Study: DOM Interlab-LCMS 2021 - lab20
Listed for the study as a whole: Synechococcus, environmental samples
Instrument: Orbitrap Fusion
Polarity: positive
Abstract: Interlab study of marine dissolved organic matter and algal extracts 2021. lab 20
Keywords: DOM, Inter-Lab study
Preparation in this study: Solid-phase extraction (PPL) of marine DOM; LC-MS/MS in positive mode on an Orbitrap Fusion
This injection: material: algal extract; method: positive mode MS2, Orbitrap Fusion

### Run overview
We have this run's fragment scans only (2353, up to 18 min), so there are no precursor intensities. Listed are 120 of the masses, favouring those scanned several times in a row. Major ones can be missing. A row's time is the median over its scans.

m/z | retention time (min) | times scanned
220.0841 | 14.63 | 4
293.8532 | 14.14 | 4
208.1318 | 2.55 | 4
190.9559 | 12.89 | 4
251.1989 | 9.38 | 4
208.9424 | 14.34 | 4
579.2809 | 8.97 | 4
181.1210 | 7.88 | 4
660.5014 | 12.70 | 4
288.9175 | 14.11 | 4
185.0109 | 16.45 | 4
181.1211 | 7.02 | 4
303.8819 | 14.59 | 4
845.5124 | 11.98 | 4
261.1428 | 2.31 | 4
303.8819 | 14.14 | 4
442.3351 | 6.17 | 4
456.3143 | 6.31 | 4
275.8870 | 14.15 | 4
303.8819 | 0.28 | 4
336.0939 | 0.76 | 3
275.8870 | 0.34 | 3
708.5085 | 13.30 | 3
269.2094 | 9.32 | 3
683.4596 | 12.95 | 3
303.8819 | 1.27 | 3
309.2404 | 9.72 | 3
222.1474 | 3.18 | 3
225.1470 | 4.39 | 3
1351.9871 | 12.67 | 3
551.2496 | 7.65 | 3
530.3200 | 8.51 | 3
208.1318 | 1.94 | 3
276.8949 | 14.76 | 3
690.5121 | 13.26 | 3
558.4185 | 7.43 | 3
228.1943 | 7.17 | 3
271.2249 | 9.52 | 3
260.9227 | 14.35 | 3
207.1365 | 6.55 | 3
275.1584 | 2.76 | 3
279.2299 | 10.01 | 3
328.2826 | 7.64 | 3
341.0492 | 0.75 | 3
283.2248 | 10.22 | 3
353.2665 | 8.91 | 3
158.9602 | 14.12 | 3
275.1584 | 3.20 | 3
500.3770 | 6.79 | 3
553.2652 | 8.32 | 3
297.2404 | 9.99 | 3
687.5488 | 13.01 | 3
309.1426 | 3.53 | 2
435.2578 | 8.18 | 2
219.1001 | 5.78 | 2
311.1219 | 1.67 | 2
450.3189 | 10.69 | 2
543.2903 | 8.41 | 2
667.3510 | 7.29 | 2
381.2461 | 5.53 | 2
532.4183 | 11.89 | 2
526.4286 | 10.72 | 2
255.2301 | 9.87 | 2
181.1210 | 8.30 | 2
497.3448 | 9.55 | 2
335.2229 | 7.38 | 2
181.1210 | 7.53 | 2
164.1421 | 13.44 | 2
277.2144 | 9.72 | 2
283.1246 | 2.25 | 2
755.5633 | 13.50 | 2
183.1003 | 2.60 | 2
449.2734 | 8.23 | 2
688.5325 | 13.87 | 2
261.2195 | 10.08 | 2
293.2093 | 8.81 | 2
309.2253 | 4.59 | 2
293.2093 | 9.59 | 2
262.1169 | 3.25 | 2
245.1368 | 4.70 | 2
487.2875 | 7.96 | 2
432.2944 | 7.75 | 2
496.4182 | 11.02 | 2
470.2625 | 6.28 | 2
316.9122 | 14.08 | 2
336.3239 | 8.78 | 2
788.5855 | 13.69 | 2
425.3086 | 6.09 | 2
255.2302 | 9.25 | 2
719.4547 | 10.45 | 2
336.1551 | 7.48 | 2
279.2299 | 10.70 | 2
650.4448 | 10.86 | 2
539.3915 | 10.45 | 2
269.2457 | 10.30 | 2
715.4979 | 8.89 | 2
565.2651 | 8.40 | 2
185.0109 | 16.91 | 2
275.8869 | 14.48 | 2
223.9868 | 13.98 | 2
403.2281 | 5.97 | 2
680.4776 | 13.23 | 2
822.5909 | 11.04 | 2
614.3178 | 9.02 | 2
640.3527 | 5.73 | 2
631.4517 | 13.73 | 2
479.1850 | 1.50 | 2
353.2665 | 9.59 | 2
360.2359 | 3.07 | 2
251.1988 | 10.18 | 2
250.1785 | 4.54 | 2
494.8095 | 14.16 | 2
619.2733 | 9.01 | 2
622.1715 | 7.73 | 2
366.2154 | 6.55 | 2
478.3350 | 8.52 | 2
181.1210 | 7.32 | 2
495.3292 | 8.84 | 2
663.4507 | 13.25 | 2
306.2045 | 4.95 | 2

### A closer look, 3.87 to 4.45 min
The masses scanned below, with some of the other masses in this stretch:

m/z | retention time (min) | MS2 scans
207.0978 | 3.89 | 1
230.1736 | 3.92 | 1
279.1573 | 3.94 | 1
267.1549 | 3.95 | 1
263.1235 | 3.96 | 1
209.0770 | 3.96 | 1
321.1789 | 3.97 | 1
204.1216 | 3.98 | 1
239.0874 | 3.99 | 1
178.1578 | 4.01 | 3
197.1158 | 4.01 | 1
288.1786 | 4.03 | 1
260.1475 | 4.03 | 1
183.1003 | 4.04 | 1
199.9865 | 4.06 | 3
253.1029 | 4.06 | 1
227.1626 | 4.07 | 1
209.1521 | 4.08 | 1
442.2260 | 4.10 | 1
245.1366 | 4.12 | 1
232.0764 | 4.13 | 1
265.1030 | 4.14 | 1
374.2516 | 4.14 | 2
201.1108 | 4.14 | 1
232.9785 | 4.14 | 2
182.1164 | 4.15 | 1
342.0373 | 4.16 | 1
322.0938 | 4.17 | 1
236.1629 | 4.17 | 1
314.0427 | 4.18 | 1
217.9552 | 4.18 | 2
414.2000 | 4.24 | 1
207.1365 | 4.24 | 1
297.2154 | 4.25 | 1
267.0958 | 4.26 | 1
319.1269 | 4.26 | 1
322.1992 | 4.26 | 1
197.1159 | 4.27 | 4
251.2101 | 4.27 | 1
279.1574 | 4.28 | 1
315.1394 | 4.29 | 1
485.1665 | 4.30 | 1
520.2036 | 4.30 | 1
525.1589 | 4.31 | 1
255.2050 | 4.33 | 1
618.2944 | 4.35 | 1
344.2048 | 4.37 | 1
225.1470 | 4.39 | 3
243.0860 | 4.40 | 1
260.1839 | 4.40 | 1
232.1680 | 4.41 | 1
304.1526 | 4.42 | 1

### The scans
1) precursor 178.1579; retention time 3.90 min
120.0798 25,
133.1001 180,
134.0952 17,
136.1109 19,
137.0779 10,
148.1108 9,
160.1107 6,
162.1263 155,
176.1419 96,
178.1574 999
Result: C12H20N+; most likely C12H19N as [M+H]+. No structure assigned.
Chance of each structure for C12H19N [M+H]+: 2,6-Diisopropylaniline, CC(C)c1cccc(C(C)C)c1N 31% | other 69%
Assigned peaks: 178.1574 = C12H20N+ precursor | 162.1263 = C11H16N+ loss of CH4 | 148.1108 = C10H14N+ loss of C2H6 | 136.1109 = C9H14N+ loss of C3H6 | 134.0952 = C9H12N+ loss of C3H8 | 133.1001 = C10H13+ loss of C2H7N | 120.0798 = C8H10N+ loss of C4H10

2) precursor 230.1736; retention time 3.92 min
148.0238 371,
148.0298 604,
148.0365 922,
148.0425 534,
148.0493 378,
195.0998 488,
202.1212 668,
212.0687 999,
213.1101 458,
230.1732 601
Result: Best ion formula, uncertain: C12H24NO3+.

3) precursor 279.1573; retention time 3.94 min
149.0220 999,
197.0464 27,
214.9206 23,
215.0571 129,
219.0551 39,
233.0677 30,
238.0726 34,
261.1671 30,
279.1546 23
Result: C16H23O4+; most likely C16H22O4 as [M+H]+. No structure assigned.
Assigned peaks: 279.1546 = C16H23O4+ precursor | 149.0220 = C8H5O3+ loss of C8H18O

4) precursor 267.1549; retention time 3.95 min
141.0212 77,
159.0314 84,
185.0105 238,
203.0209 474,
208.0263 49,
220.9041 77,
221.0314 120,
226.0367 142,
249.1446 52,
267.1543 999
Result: Best ion formula, uncertain: C13H24NaO4+. The call may need more than this one scan.

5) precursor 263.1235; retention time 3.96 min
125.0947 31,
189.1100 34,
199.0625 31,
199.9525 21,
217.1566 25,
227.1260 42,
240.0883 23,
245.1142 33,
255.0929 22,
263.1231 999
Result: By mass alone: 125.0947 C8H13O+. Formula: undetermined. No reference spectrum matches.

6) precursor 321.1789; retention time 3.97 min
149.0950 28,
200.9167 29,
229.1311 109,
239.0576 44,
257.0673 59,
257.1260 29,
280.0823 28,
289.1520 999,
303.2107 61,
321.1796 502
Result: Neutral losses: CH4O to 289.1520. Tentative formulas, best first: C17H25N2O4+ 0.50. Top candidate: [M+H]+ of C17H24N2O4. Under C17H25N2O4+: assigned product ions: 289.1520 C16H21N2O3+, 229.1311 C14H17N2O+. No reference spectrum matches.

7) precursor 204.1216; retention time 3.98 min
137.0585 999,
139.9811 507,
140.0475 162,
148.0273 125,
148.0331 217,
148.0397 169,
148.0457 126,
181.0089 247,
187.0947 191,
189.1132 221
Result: Ion formula C9H18NO4+; adduct and structure open.

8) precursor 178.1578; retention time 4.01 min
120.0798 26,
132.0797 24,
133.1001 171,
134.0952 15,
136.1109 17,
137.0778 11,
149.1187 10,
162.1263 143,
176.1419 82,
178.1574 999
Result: C12H20N+; most likely C12H19N as [M+H]+. No structure assigned.
Chance of each structure for C12H19N [M+H]+: 2,6-Diisopropylaniline, CC(C)c1cccc(C(C)C)c1N 31% | other 69%
Assigned peaks: 178.1574 = C12H20N+ precursor | 162.1263 = C11H16N+ loss of CH4 | 136.1109 = C9H14N+ loss of C3H6 | 134.0952 = C9H12N+ loss of C3H8 | 133.1001 = C10H13+ loss of C2H7N | 120.0798 = C8H10N+ loss of C4H10

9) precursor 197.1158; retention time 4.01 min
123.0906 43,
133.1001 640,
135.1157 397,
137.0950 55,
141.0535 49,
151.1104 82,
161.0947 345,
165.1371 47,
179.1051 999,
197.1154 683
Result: Level 3: C11H16O3 | [M+H]+ | Loliolide or isomer | C12=CC(=O)OC1(C)CC(O)CC2(C)C.
Assigned peaks: 197.1154 = C11H17O3+ precursor | 179.1051 = C11H15O2+ loss of H2O | 161.0947 = C11H13O+ loss of 2 H2O | 151.1104 = C10H15O+ loss of CH2O2 | 137.0950 = C9H13O+ loss of C2H4O2 | 135.1157 = C10H15+ loss of CH2O3 | 133.1001 = C10H13+ loss of CH2O2 + H2O

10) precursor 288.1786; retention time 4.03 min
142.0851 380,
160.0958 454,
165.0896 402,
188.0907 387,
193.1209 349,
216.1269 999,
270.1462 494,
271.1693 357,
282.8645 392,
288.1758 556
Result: By mass alone: 160.0958 C7H14NO3+, 142.0851 C7H12NO2+. Formula: undetermined. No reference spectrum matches.

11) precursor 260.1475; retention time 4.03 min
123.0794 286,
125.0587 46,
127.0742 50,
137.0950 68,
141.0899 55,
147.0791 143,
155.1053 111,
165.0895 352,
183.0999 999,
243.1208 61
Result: Ion formula C12H22NO5+; adduct and structure open.
Assigned peaks: 243.1208 = C12H19O5+ loss of NH3 | 183.0999 = C10H15O3+ loss of C2H7NO2 | 165.0895 = C10H13O2+ | 155.1053 = C9H15O2+ loss of C3H7NO3 | 147.0791 = C10H11O+ | 141.0899 = C8H13O2+ loss of C4H9NO3 | 137.0950 = C9H13O+ loss of C3H9NO4 | 127.0742 = C7H11O2+ loss of C5H11NO3 | 125.0587 = C7H9O2+ loss of C5H13NO3 | 123.0794 = C8H11O+ loss of C4H11NO4

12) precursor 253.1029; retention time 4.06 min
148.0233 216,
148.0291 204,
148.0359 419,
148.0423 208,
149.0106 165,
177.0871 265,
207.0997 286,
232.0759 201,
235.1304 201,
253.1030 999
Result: Best ion formula, uncertain: C11H18NaO5+. This ion alone may not settle the call.

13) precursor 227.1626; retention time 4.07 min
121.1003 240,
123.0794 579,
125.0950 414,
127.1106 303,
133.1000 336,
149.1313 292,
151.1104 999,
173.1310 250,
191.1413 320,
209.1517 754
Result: Ion formula C13H23O3+; adduct and structure open.
Assigned peaks: 209.1517 = C13H21O2+ loss of H2O | 191.1413 = C13H19O+ loss of 2 H2O | 173.1310 = C13H17+ loss of 3 H2O | 151.1104 = C10H15O+ loss of C3H8O2 | 149.1313 = C11H17+ loss of C2H6O3 | 133.1000 = C10H13+ | 127.1106 = C8H15O+ loss of C5H8O2 | 125.0950 = C8H13O+ loss of C5H10O2 | 123.0794 = C8H11O+ loss of C5H12O2 | 121.1003 = C9H13+ loss of C4H10O3

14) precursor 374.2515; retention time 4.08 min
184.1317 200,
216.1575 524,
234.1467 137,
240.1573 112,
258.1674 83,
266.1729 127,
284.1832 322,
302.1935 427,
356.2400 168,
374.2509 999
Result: C19H36NO6+; most likely C19H35NO6 as [M+H]+. No structure assigned.
Assigned peaks: 374.2509 = C19H36NO6+ precursor | 356.2400 = C19H34NO5+ loss of H2O | 302.1935 = C15H28NO5+ loss of C4H8O | 284.1832 = C15H26NO4+ loss of C4H10O2 | 258.1674 = C13H24NO4+ loss of C6H12O2 | 240.1573 = C13H22NO3+ loss of C6H14O3 | 216.1575 = C11H22NO3+ loss of C8H14O3 | 184.1317 = C10H18NO2+ loss of C9H18O4

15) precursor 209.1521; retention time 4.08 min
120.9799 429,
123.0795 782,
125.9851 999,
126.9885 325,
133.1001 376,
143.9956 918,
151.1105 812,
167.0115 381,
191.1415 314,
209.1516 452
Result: C13H21O2+; most likely C13H20O2 as [M+H]+. No structure assigned.

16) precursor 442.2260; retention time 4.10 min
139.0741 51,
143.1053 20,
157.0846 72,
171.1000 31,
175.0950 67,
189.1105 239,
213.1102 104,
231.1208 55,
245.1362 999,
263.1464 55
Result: C18H36NO11+; most likely C18H32O11 as [M+NH4]+. No structure assigned.
Assigned peaks: 263.1464 = C12H23O6+ loss of C6H13NO5 | 245.1362 = C12H21O5+ loss of C6H15NO6 | 231.1208 = C11H19O5+ | 213.1102 = C11H17O4+ | 189.1105 = C9H17O4+ | 175.0950 = C8H15O4+ | 157.0846 = C8H13O3+ | 139.0741 = C8H11O2+

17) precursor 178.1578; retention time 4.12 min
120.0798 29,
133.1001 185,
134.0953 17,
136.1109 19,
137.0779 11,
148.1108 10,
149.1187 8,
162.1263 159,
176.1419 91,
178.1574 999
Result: C12H20N+; most likely C12H19N as [M+H]+. No structure assigned.
Chance of each structure for C12H19N [M+H]+: 2,6-Diisopropylaniline, CC(C)c1cccc(C(C)C)c1N 31% | other 69%
Assigned peaks: 178.1574 = C12H20N+ precursor | 162.1263 = C11H16N+ loss of CH4 | 148.1108 = C10H14N+ loss of C2H6 | 136.1109 = C9H14N+ loss of C3H6 | 134.0953 = C9H12N+ loss of C3H8 | 133.1001 = C10H13+ loss of C2H7N | 120.0798 = C8H10N+ loss of C4H10

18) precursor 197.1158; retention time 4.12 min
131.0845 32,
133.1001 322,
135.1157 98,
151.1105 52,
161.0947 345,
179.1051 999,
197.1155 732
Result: Tentatively Loliolide, CC1(C)CC(O)CC2(C)OC(=O)C=C12 (C11H16O3, [M+H]+).
Chance of each structure for C11H16O3 [M+H]+: Loliolide, CC1(C)CC(O)CC2(C)OC(=O)C=C12 60% | 1-hydroxy-8-methyl-4-oxatricyclo[4.3.1.13,8]undecan-5-one, CC12CC3CC(O)(CC(C1)C(=O)O3)C2 5% | 4-hydroxy-4,8,8-trimethyl-9-oxabicyclo[4.2.1]non-1-en-3-one, CC1(C)CC2CC(C)(O)C(=O)C=C1O2 3% | other 32%
Assigned peaks: 197.1155 = C11H17O3+ precursor | 179.1051 = C11H15O2+ loss of H2O | 161.0947 = C11H13O+ loss of 2 H2O | 151.1105 = C10H15O+ loss of CH2O2 | 135.1157 = C10H15+ loss of CH2O3 | 133.1001 = C10H13+ loss of CH2O2 + H2O

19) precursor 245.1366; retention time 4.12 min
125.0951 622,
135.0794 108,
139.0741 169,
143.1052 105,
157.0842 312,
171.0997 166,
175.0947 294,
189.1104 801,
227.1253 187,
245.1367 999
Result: Best ion formula, uncertain: C12H21O5+.
Assigned peaks: 245.1367 = C12H21O5+ precursor | 227.1253 = C12H19O4+ loss of H2O | 189.1104 = C9H17O4+ loss of C3H4O | 175.0947 = C8H15O4+ loss of C4H6O | 171.0997 = C9H15O3+ loss of C3H6O2 | 157.0842 = C8H13O3+ loss of C4H8O2 | 143.1052 = C8H15O2+ loss of C4H6O3 | 139.0741 = C8H11O2+ loss of C4H10O3 | 135.0794 = C9H11O+ | 125.0951 = C8H13O+ loss of C4H8O4

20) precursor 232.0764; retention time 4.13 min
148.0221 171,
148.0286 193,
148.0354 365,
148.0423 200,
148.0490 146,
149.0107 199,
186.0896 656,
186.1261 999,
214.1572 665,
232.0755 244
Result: Formula: undetermined. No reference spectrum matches.

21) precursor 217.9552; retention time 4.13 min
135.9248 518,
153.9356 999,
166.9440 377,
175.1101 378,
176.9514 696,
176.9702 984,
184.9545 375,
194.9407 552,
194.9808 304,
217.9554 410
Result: Reads as inorganic or metal-containing ion.

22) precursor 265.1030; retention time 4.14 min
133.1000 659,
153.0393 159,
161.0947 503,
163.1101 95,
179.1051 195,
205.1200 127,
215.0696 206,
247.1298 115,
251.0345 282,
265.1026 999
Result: Ion formula C12H18NaO5+; adduct and structure open. This ion alone may not settle the call.
Assigned peaks: 265.1026 = C12H18NaO5+ precursor | 179.1051 = C11H15O2+ loss of CH3NaO3 | 163.1101 = C11H15O+ loss of CH3NaO4 | 161.0947 = C11H13O+ | 133.1000 = C10H13+ loss of C2H5NaO5

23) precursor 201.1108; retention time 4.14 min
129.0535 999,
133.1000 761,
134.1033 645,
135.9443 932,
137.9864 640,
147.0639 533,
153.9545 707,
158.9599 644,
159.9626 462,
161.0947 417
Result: C10H17O4+; most likely C10H16O4 as [M+H]+. No structure assigned. Some main peaks are unassigned, so the spectrum may be mixed.

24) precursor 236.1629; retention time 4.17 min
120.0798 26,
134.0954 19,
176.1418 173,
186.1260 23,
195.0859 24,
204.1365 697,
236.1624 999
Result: C14H22NO2+; most likely C14H21NO2 as [M+H]+. No structure assigned.
Assigned peaks: 236.1624 = C14H22NO2+ precursor | 204.1365 = C13H18NO+ loss of CH4O | 176.1418 = C12H18N+ loss of C2H4O2

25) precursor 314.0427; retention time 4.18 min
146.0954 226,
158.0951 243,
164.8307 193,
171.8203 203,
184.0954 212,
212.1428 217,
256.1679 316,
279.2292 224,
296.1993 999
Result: By mass alone: 158.0951 C11H12N+, 146.0954 C10H12N+. Formula: undetermined. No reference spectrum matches.

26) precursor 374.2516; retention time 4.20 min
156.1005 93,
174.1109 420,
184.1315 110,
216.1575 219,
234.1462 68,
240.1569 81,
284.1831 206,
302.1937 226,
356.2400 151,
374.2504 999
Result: C19H36NO6+; most likely C19H35NO6 as [M+H]+. No structure assigned.
Assigned peaks: 374.2504 = C19H36NO6+ precursor | 356.2400 = C19H34NO5+ loss of H2O | 302.1937 = C15H28NO5+ loss of C4H8O | 284.1831 = C15H26NO4+ loss of C4H10O2 | 240.1569 = C13H22NO3+ loss of C6H14O3 | 216.1575 = C11H22NO3+ loss of C8H14O3 | 184.1315 = C10H18NO2+ loss of C9H18O4 | 174.1109 = C8H16NO3+ | 156.1005 = C8H14NO2+

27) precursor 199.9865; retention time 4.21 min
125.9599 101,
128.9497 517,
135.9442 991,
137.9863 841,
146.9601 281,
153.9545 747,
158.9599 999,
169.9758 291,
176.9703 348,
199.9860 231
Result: Reads as inorganic or metal-containing ion.

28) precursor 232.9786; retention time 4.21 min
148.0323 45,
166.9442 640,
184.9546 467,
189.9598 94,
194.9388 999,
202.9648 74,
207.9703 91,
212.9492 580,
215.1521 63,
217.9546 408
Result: Reads as inorganic or metal-containing ion.

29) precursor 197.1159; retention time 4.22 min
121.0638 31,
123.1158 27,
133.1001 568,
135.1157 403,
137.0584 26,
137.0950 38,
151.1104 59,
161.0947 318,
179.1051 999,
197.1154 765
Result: Putatively Loliolide (C11H16O3, [M+H]+): CC1(C)CC(O)CC2(C)OC(=O)C=C12.
Assigned peaks: 197.1154 = C11H17O3+ precursor | 179.1051 = C11H15O2+ loss of H2O | 161.0947 = C11H13O+ loss of 2 H2O | 151.1104 = C10H15O+ loss of CH2O2 | 137.0950 = C9H13O+ loss of C2H4O2 | 137.0584 = C8H9O2+ loss of C3H8O | 135.1157 = C10H15+ loss of CH2O3 | 133.1001 = C10H13+ loss of CH2O2 + H2O | 123.1158 = C9H15+ loss of C2H2O3 | 121.0638 = C8H9O+ loss of C3H8O2

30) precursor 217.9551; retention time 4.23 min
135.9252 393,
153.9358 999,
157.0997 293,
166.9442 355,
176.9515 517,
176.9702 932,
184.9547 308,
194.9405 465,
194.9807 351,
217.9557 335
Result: Reads as inorganic or metal-containing ion.

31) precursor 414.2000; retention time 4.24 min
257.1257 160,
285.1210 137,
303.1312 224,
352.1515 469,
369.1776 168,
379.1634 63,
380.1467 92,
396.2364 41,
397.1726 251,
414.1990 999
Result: Ion formula C22H28N3O5+; adduct and structure open.
Assigned peaks: 414.1990 = C22H28N3O5+ precursor | 397.1726 = C22H25N2O5+ loss of NH3 | 369.1776 = C21H25N2O4+ loss of CH3NO | 352.1515 = C21H22NO4+ loss of CH6N2O | 303.1312 = C16H19N2O4+ loss of C6H9NO | 285.1210 = C16H17N2O3+ loss of C6H11NO2 | 257.1257 = C15H17N2O2+ loss of C7H11NO3

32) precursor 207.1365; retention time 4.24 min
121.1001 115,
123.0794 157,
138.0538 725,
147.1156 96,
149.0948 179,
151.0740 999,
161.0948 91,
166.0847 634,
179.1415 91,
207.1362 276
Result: Ion formula C13H19O2+; adduct and structure open. This ion alone may not settle the call.
Assigned peaks: 207.1362 = C13H19O2+ precursor | 179.1415 = C12H19O+ loss of CO | 161.0948 = C11H13O+ loss of C2H6O | 151.0740 = C9H11O2+ loss of C4H8 | 149.0948 = C10H13O+ loss of C3H6O | 147.1156 = C11H15+ loss of C2H4O2 | 123.0794 = C8H11O+ loss of C5H8O | 121.1001 = C9H13+ loss of C4H6O2

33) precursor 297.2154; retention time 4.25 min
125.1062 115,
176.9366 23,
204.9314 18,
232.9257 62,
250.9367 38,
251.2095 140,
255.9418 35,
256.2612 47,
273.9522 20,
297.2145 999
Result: Neutral losses: CH2O2 to 251.2095. By mass alone: 125.1062 C7H13N2+. Formula: undetermined. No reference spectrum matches.

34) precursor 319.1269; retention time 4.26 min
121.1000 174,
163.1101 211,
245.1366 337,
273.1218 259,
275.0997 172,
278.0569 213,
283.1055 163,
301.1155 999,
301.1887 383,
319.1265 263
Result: Best ion formula, uncertain: C16H19N2O5+.
Assigned peaks: 319.1265 = C16H19N2O5+ precursor | 301.1155 = C16H17N2O4+ loss of H2O | 283.1055 = C16H15N2O3+ loss of 2 H2O | 275.0997 = C14H15N2O4+ loss of C2H4O | 273.1218 = C15H17N2O3+ loss of CH2O2 | 163.1101 = C11H15O+ loss of C5H4N2O4 | 121.1000 = C9H13+ loss of C7H6N2O5

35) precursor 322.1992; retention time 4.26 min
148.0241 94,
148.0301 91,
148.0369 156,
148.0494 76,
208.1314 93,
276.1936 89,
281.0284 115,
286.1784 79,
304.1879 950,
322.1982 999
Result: C18H28NO4+; most likely C18H27NO4 as [M+H]+. No structure assigned.
Assigned peaks: 322.1982 = C18H28NO4+ precursor | 304.1879 = C18H26NO3+ loss of H2O | 286.1784 = C18H24NO2+ loss of 2 H2O | 276.1936 = C17H26NO2+ loss of CH2O2 | 208.1314 = C12H18NO2+ loss of C6H10O2

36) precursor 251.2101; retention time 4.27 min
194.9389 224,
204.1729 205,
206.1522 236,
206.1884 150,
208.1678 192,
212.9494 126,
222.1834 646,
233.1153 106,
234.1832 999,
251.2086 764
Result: Best ion formula, uncertain: C15H27N2O+.
Assigned peaks: 251.2086 = C15H27N2O+ precursor | 234.1832 = C15H24NO+ loss of NH3 | 222.1834 = C14H24NO+ loss of CH3N | 208.1678 = C13H22NO+ loss of C2H5N | 206.1884 = C14H24N+ loss of CH3NO | 206.1522 = C13H20NO+ loss of C2H7N | 204.1729 = C14H22N+ loss of CH5NO

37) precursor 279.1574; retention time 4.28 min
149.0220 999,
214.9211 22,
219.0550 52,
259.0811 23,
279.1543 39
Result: C16H23O4+; most likely C16H22O4 as [M+H]+. No structure assigned. Class: Benzene and substituted derivatives.
Assigned peaks: 279.1543 = C16H23O4+ precursor | 149.0220 = C8H5O3+ loss of C8H18O

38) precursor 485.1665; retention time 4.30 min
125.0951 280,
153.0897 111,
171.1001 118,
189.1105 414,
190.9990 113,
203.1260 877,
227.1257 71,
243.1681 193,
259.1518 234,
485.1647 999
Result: By mass alone: 171.1001 C9H15O3+, 153.0897 C9H13O2+, 125.0951 C8H13O+. Tentative formulas, best first: C20H29N4O8S+ 0.33. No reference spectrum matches.

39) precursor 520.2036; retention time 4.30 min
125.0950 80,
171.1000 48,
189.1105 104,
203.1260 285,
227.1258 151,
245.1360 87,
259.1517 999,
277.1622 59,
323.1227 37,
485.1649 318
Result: C19H38NO13S+; most likely C19H34O13S as [M+NH4]+. No structure assigned.
Chance of each structure for C19H34O13S [M+NH4]+: COC(=O)CCCCCCCC(=O)OCC(O)COC1OC(CS(=O)(=O)O)C(O)C(O)C1O (in silico) 15% | COC(=O)CCCCCCCC(=O)OCC(CO)OC1OC(CS(=O)(=O)O)C(O)C(O)C1O (in silico) 3% | other 82%
Assigned peaks: 485.1649 = C19H33O12S+ loss of H2O + NH3 | 277.1622 = C13H25O6+ | 259.1517 = C13H23O5+ | 245.1360 = C12H21O5+ | 227.1258 = C12H19O4+ | 203.1260 = C10H19O4+ | 189.1105 = C9H17O4+ | 171.1000 = C9H15O3+ | 125.0950 = C8H13O+

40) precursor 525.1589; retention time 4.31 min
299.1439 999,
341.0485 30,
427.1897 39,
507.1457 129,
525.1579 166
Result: Comes out with scan 39, and the two masses fit one molecule, C19H34O13S, as [M+NH4]+ there and [M+Na]+ here. So this ion is probably C19H34NaO13S+.
Assigned peaks: 525.1579 = C19H34NaO13S+ precursor | 507.1457 = C19H32NaO12S+ loss of H2O | 299.1439 = C13H24NaO6+

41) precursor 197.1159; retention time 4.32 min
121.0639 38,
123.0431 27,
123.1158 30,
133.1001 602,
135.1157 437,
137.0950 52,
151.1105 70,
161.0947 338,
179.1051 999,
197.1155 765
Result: Putatively Loliolide (C11H16O3, [M+H]+): C1C(O)CC2(C)OC(=O)C=C2C1(C)C.
Assigned peaks: 197.1155 = C11H17O3+ precursor | 179.1051 = C11H15O2+ loss of H2O | 161.0947 = C11H13O+ loss of 2 H2O | 151.1105 = C10H15O+ loss of CH2O2 | 137.0950 = C9H13O+ loss of C2H4O2 | 135.1157 = C10H15+ loss of CH2O3 | 133.1001 = C10H13+ loss of CH2O2 + H2O | 123.1158 = C9H15+ loss of C2H2O3 | 123.0431 = C7H7O2+ loss of C4H10O | 121.0639 = C8H9O+ loss of C3H8O2

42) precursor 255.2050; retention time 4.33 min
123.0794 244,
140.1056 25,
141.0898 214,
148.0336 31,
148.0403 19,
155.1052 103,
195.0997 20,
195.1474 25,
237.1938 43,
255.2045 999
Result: Best ion formula, uncertain: C14H27N2O2+.
Assigned peaks: 255.2045 = C14H27N2O2+ precursor | 237.1938 = C14H25N2O+ loss of H2O | 195.1474 = C11H19N2O+ loss of C3H8O | 155.1052 = C9H15O2+ loss of C5H12N2 | 141.0898 = C8H13O2+ loss of C6H14N2 | 140.1056 = C8H14NO+ loss of C6H13NO | 123.0794 = C8H11O+ loss of C6H16N2O

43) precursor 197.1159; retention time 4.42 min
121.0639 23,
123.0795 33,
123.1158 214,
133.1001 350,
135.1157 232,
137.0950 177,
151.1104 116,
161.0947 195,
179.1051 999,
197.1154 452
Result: [M+H]+ of C11H16O3. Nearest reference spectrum Loliolide, CC1(C)CC(O)CC2(C)OC(=O)C=C12; the fit is partial, so an isomer is as likely.
Assigned peaks: 197.1154 = C11H17O3+ precursor | 179.1051 = C11H15O2+ loss of H2O | 161.0947 = C11H13O+ loss of 2 H2O | 151.1104 = C10H15O+ loss of CH2O2 | 137.0950 = C9H13O+ loss of C2H4O2 | 135.1157 = C10H15+ loss of CH2O3 | 133.1001 = C10H13+ loss of CH2O2 + H2O | 123.1158 = C9H15+ loss of C2H2O3 | 123.0795 = C8H11O+ loss of C3H6O2 | 121.0639 = C8H9O+ loss of C3H8O2

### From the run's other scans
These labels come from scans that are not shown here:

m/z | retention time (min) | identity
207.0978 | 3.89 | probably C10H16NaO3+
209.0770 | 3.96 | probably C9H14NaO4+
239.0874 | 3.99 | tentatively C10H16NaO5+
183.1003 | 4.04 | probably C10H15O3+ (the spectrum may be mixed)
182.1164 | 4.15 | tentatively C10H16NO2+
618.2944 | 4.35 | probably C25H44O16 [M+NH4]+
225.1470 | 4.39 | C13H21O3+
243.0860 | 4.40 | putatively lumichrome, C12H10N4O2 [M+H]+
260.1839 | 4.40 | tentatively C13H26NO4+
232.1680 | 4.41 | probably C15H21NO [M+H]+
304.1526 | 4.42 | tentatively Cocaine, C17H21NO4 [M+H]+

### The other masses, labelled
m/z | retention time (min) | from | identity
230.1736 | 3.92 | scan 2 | tentatively C12H24NO3+
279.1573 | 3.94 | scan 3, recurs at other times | probably C16H22O4 [M+H]+ (perhaps background, or a peak's tail)
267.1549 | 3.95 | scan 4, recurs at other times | tentatively C13H24NaO4+ (perhaps background, or a peak's tail)
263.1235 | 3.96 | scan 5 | not assigned
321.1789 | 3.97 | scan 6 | not assigned
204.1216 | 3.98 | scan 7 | probably C9H18NO4+
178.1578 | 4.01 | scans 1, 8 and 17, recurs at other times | probably C12H19N [M+H]+ (perhaps background, or a peak's tail)
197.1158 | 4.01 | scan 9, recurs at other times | tentatively Loliolide or an isomer, C11H16O3 [M+H]+ (perhaps background, or a peak's tail)
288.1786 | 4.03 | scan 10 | not assigned
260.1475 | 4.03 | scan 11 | C12H22NO5+
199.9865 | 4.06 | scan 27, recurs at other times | probably an inorganic or metal-containing ion (perhaps background, or a peak's tail)
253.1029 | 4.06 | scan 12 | tentatively C11H18NaO5+
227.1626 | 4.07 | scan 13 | C13H23O3+
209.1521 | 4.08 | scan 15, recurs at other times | probably C13H20O2 [M+H]+ (perhaps background, or a peak's tail)
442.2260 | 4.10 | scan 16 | probably C18H32O11 [M+NH4]+
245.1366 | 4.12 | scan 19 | tentatively C12H21O5+
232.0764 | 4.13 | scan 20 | not assigned
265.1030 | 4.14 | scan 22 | probably C12H18NaO5+
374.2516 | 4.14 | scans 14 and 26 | probably C19H35NO6 [M+H]+
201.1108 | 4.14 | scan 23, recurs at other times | probably C10H16O4 [M+H]+ (the spectrum may be mixed) (perhaps background, or a peak's tail)
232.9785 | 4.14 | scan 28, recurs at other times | probably an inorganic or metal-containing ion (perhaps background, or a peak's tail)
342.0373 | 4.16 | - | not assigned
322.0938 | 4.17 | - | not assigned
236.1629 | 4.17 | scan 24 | probably C14H21NO2 [M+H]+
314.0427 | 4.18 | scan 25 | not assigned
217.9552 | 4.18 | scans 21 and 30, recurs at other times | probably an inorganic or metal-containing ion (perhaps background, or a peak's tail)
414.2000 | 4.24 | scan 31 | C22H28N3O5+
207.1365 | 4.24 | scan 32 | probably C13H19O2+
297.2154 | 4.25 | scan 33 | not assigned
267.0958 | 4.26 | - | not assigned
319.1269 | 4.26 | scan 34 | tentatively C16H19N2O5+
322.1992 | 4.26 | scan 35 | probably C18H27NO4 [M+H]+
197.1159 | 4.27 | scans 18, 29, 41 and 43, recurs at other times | putatively Loliolide, C11H16O3 [M+H]+ (perhaps background, or a peak's tail)
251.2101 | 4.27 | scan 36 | tentatively C15H27N2O+
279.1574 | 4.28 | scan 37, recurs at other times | probably C16H22O4 [M+H]+ (perhaps background, or a peak's tail)
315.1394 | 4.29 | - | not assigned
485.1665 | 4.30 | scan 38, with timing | probably [M+H-H2O]+ of the molecule that gives 520.2036 (C19H34O13S)
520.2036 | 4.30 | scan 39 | probably C19H34O13S [M+NH4]+
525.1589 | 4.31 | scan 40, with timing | probably [M+Na]+ of the molecule that gives 520.2036 (C19H34O13S)
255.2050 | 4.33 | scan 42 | tentatively C14H27N2O2+
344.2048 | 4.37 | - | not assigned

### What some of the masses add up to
- At 4.30 min, 3 masses probably come from one molecule, C19H34O13S: 520.2036 [M+NH4]+, 525.1589 [M+Na]+ and 485.1665 [M+H-H2O]+.